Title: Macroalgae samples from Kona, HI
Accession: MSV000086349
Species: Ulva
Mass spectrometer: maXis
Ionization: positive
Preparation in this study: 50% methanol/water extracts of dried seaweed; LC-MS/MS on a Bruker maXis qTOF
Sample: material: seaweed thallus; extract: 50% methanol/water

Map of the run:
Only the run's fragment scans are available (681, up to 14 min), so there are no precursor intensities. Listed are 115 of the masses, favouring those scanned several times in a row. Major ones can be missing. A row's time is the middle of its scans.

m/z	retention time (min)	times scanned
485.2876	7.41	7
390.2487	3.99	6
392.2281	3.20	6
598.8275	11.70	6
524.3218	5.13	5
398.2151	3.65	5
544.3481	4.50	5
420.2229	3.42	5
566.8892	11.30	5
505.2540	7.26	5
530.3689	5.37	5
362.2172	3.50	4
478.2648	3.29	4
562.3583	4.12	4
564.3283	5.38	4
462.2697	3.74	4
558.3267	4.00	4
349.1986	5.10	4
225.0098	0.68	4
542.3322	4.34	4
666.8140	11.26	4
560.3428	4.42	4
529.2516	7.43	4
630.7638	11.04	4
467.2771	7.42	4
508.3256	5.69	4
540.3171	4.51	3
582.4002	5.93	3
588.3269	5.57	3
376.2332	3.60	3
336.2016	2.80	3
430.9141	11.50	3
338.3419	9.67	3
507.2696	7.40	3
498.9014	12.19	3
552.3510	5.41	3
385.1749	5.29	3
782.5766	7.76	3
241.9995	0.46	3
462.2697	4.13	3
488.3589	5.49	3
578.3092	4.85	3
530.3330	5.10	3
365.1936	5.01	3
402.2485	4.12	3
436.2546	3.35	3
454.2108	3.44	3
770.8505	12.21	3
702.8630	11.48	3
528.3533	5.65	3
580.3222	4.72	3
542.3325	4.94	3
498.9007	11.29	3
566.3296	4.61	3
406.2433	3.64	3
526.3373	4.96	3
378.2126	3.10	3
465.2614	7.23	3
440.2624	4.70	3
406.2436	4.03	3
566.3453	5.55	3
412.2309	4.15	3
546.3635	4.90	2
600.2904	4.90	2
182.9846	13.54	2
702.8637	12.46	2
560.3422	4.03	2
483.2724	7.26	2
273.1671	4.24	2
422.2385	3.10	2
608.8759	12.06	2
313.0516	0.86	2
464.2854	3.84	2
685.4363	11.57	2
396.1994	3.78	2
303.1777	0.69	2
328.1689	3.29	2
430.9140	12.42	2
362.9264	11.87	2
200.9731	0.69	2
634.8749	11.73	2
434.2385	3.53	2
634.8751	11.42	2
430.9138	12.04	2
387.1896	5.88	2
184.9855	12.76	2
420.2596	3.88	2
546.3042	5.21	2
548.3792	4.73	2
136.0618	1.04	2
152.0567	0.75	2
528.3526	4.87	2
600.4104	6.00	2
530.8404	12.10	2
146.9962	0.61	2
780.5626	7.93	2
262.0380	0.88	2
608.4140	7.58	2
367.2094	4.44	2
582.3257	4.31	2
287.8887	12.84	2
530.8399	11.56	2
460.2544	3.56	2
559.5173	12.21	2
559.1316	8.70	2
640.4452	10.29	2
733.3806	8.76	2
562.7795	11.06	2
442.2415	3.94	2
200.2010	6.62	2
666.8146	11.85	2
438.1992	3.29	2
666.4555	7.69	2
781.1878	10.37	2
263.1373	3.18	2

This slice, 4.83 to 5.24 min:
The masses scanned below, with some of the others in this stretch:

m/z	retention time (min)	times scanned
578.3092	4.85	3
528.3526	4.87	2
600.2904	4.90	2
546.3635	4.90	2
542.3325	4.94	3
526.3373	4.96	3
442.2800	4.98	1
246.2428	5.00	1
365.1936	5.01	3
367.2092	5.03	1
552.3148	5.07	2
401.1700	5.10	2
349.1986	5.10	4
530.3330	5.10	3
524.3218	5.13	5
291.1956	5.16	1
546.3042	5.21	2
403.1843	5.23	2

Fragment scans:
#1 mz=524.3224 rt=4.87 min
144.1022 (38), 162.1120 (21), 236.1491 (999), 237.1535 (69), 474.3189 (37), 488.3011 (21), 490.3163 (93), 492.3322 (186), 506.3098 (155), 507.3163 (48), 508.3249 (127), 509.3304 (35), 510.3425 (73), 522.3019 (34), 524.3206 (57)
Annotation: Precursor ion composition C28H46NO8+; no structure assigned.
Fragment ions:
  524.3206: C28H46NO8+ (precursor)
  506.3098: C28H44NO7+ (loss of H2O)

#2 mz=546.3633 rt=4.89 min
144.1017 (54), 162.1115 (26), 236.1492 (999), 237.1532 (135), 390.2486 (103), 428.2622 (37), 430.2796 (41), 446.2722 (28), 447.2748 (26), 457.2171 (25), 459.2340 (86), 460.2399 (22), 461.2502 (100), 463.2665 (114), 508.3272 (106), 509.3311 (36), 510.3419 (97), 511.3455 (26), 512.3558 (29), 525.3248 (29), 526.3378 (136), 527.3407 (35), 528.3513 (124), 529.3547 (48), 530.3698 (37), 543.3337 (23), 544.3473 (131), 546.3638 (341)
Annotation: Ion C28H52NO9+, likely [M+H]+ of C28H51NO9; structure open. Estimated probability 0.83.
Fragment ions:
  546.3638: C28H52NO9+ (precursor)
  528.3513: C28H50NO8+ (loss of H2O)
  510.3419: C28H48NO7+ (loss of 2 H2O)
  430.2796: C22H40NO7+
  390.2486: C19H36NO7+
  144.1017: C7H14NO2+

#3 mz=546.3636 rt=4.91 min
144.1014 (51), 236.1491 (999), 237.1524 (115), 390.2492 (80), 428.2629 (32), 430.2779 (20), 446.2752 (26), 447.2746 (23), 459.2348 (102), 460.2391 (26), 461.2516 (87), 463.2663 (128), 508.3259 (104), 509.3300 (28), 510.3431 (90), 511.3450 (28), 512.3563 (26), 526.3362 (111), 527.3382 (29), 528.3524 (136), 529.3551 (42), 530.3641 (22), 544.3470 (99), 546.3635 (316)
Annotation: Ion C28H52NO9+, likely [M+H]+ of C28H51NO9; structure open. Estimated probability 0.83.
Fragment ions:
  546.3635: C28H52NO9+ (precursor)
  528.3524: C28H50NO8+ (loss of H2O)
  510.3431: C28H48NO7+ (loss of 2 H2O)
  390.2492: C19H36NO7+
  144.1014: C7H14NO2+

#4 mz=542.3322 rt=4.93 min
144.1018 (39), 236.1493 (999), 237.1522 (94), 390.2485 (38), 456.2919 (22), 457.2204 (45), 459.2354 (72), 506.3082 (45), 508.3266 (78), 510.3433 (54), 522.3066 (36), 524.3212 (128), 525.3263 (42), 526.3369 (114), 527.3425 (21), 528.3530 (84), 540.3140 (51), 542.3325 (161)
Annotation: Best formula C28H47NO9 as [M+H]+; not identified further.
Fragment ions:
  542.3325: C28H48NO9+ (precursor)
  524.3212: C28H46NO8+ (loss of H2O)

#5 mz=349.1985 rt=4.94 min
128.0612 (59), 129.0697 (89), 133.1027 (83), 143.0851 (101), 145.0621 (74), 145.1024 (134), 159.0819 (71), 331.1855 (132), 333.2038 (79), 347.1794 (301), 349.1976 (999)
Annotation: Tentative composition C18H30NaO5+.

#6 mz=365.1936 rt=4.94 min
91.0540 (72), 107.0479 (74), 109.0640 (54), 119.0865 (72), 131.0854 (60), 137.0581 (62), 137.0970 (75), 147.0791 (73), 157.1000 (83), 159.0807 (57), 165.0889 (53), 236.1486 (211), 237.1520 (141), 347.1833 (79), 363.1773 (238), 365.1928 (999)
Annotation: Tentative composition C18H30NaO6+.

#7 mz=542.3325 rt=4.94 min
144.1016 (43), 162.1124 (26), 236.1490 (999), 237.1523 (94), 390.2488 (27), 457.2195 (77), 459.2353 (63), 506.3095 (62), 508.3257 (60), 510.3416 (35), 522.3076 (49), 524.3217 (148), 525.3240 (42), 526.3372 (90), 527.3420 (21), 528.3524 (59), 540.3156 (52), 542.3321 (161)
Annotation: Mass differences fit H2O to 524.3217. Ranked ion formulas (unconfirmed): C28H48NO9+, score 0.89. Under C28H48NO9+: assigned ions: 524.3217 C28H46NO8+, 506.3095 C28H44NO7+, 144.1016 C7H14NO2+.

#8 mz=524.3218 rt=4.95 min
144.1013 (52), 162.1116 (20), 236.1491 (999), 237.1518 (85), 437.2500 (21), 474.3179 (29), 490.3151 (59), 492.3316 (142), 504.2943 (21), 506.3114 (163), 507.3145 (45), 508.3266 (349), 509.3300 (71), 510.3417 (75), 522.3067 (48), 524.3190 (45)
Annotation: Level 4: C28H46NO8+.
Fragment ions:
  524.3190: C28H46NO8+ (precursor)
  506.3114: C28H44NO7+ (loss of H2O)
  144.1013: C7H14NO2+

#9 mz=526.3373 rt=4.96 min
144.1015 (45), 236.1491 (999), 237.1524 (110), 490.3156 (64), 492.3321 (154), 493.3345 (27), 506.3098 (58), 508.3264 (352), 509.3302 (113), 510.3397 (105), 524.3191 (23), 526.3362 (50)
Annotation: Tentatively the lipid LDGTS 18:4;O2 (C28H47NO8, [M+H]+). Estimated probability 0.58.
Fragment ions:
  526.3362: C28H48NO8+ (precursor)
  508.3264: C28H46NO7+ (loss of H2O)
  490.3156: C28H44NO6+ (loss of 2 H2O)
  144.1015: C7H14NO2+

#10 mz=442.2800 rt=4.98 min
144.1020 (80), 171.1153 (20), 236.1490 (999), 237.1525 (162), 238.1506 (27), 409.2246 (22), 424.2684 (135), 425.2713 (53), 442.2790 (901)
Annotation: Tentative composition C23H40NO7+. Estimated probability 0.55.
Fragment ions:
  442.2790: C23H40NO7+ (precursor)
  424.2684: C23H38NO6+ (loss of H2O)
  144.1020: C7H14NO2+

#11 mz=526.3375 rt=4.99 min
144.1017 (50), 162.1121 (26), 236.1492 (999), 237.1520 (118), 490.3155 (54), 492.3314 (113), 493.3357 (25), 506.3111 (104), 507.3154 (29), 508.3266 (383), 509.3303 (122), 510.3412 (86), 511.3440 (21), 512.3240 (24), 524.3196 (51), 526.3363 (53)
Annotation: Tentatively the lipid LDGTS 18:4;O2 (C28H47NO8, [M+H]+). Estimated probability 0.58.
Fragment ions:
  526.3363: C28H48NO8+ (precursor)
  508.3266: C28H46NO7+ (loss of H2O)
  490.3155: C28H44NO6+ (loss of 2 H2O)
  144.1017: C7H14NO2+

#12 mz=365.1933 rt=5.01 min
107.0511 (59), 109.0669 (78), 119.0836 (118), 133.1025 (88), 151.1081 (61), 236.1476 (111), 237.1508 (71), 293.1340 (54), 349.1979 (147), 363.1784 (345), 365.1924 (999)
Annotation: Tentative composition C18H30NaO6+.

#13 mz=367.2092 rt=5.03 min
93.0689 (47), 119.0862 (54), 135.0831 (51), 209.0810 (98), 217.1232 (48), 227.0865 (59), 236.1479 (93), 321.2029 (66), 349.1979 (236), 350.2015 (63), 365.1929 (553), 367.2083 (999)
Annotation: Tentative composition C18H32NaO6+.

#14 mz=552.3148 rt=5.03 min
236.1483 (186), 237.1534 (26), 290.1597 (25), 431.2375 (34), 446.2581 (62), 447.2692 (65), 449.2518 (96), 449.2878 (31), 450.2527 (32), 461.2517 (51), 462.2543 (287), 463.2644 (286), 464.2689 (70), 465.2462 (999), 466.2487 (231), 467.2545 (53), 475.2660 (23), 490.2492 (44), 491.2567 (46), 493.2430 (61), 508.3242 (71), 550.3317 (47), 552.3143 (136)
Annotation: Tentative composition C27H47NNaO9+. Estimated probability 0.51.
Fragment ions:
  552.3143: C27H47NNaO9+ (precursor)
  508.3242: C26H47NNaO7+ (loss of CO2)
  463.2644: C24H40NaO7+ (loss of C3H7NO2)
  461.2517: C24H38NaO7+ (loss of C3H9NO2)

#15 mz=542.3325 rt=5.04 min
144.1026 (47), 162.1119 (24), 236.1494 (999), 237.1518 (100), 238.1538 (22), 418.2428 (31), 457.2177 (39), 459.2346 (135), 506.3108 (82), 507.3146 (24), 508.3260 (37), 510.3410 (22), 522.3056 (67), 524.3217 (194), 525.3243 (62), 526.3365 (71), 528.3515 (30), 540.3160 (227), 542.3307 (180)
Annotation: Level 4: C28H47NO9 | [M+H]+.
Fragment ions:
  542.3307: C28H48NO9+ (precursor)
  524.3217: C28H46NO8+ (loss of H2O)
  506.3108: C28H44NO7+ (loss of 2 H2O)
  144.1026: C7H14NO2+

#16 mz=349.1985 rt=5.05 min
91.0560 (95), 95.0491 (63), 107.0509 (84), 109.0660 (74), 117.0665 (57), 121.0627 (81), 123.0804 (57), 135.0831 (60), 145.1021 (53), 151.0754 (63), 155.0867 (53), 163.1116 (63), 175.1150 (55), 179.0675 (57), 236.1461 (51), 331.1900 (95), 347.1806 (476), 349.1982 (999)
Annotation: Tentative composition C18H30NaO5+. May be an in-source fragment.

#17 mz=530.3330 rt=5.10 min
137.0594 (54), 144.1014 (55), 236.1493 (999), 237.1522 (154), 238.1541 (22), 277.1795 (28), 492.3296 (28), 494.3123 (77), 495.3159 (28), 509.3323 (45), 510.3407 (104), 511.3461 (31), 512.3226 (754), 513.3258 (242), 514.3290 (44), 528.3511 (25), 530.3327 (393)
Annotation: Mass differences fit H2O to 512.3226. Ranked ion formulas (unconfirmed): C27H48NO9+, score 0.73. If right, neutral C27H47NO9, [M+H]+. Under C27H48NO9+: fragment formulas: 512.3226 C27H46NO8+, 494.3123 C27H44NO7+, 144.1014 C7H14NO2+, 137.0594 C8H9O2+.

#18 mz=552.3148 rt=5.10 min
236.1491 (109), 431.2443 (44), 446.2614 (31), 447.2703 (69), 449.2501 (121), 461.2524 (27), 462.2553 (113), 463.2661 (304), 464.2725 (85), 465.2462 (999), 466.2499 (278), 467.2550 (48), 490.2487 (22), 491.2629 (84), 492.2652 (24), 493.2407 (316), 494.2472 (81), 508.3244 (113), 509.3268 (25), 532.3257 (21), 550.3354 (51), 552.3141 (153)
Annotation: Tentative composition C27H47NNaO9+. Estimated probability 0.51.
Fragment ions:
  552.3141: C27H47NNaO9+ (precursor)
  508.3244: C26H47NNaO7+ (loss of CO2)
  493.2407: C24H38NaO9+ (loss of C3H9N)
  491.2629: C25H40NaO8+ (loss of C2H7NO)
  463.2661: C24H40NaO7+ (loss of C3H7NO2)
  449.2501: C23H38NaO7+
  447.2703: C24H40NaO6+
  431.2443: C25H35O6+

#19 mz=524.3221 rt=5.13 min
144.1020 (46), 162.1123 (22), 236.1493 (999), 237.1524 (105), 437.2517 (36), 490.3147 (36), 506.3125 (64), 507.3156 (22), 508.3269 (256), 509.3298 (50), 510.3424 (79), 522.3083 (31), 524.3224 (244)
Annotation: Formula only (level 4): ion C28H46NO8+; adduct uncertain.
Fragment ions:
  524.3224: C28H46NO8+ (precursor)
  506.3125: C28H44NO7+ (loss of H2O)
  144.1020: C7H14NO2+

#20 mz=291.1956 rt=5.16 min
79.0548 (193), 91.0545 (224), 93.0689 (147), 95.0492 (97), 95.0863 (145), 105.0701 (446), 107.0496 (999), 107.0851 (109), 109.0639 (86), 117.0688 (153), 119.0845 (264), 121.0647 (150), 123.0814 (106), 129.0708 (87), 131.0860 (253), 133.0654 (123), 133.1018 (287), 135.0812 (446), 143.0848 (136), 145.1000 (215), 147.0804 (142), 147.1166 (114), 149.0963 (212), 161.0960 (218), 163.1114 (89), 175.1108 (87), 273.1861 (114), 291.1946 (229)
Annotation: The ion is C18H27O3+. Estimated probability 1.00.
Fragment ions:
  291.1946: C18H27O3+ (precursor)
  273.1861: C18H25O2+ (loss of H2O)
  175.1108: C12H15O+
  163.1114: C11H15O+
  161.0960: C11H13O+
  149.0963: C10H13O+
  147.1166: C11H15+
  147.0804: C10H11O+
  143.0848: C11H11+
  135.0812: C9H11O+
  133.1018: C10H13+
  133.0654: C9H9O+
  131.0860: C10H11+
  129.0708: C10H9+
  123.0814: C8H11O+
  121.0647: C8H9O+
  119.0845: C9H11+
  109.0639: C7H9O+
  107.0851: C8H11+
  107.0496: C7H7O+
  105.0701: C8H9+
  95.0863: C7H11+
  95.0492: C6H7O+
  93.0689: C7H9+
  91.0545: C7H7+
  79.0548: C6H7+

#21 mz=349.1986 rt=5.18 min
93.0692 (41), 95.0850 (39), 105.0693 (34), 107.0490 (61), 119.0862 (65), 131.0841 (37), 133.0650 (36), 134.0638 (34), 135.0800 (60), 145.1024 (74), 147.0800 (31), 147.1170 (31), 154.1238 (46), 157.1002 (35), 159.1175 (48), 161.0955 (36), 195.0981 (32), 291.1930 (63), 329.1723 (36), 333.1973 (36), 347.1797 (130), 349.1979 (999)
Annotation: Tentative composition C18H30NaO5+. May be an in-source fragment. Estimated probability 0.75.
Fragment ions:
  349.1979: C18H30NaO5+ (precursor)
  291.1930: C16H28NaO3+ (loss of C2H2O2)
  161.0955: C11H13O+
  159.1175: C12H15+
  157.1002: C12H13+
  147.1170: C11H15+
  147.0800: C10H11O+
  135.0800: C9H11O+
  133.0650: C9H9O+
  119.0862: C9H11+
  107.0490: C7H7O+
  105.0693: C8H9+
  95.0850: C7H11+
  93.0692: C7H9+

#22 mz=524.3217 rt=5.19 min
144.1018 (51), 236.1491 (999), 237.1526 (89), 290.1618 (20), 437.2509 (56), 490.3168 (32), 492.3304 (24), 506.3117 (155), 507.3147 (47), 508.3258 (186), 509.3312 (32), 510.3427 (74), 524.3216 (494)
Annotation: Mass differences fit H2O to 506.3117. By mass alone: 144.1018 C7H14NO2+.

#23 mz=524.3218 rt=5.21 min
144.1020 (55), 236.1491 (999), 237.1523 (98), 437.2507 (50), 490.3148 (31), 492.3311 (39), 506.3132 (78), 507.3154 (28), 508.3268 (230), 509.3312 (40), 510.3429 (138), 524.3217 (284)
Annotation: The ion is best explained as C28H46NO8+.
Fragment ions:
  524.3217: C28H46NO8+ (precursor)
  506.3132: C28H44NO7+ (loss of H2O)
  144.1020: C7H14NO2+

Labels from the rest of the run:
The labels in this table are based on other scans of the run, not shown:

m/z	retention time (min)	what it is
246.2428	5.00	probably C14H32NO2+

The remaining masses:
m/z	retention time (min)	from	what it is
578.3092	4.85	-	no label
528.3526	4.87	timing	probably [M+H-H2O]+ of the molecule that gives 546.3635 (C28H51NO9)
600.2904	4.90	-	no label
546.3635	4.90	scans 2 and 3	probably C28H51NO9 [M+H]+
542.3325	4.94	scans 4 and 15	probably C28H47NO9 [M+H]+
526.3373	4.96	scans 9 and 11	tentatively LDGTS 18:4;O2, C28H47NO8 [M+H]+
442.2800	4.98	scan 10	tentatively C23H40NO7+
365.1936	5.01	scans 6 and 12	tentatively C18H30NaO6+
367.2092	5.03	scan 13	tentatively C18H32NaO6+
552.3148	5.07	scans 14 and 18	tentatively C27H47NNaO9+
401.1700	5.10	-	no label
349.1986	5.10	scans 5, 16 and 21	tentatively C18H30NaO5+
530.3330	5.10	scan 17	no label
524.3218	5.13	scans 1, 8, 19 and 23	C28H46NO8+
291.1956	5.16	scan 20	C18H27O3+
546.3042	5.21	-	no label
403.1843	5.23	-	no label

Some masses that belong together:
- At 4.90 min, 2 masses probably come from one molecule, C28H51NO9: 546.3635 [M+H]+ and 528.3526 [M+H-H2O]+.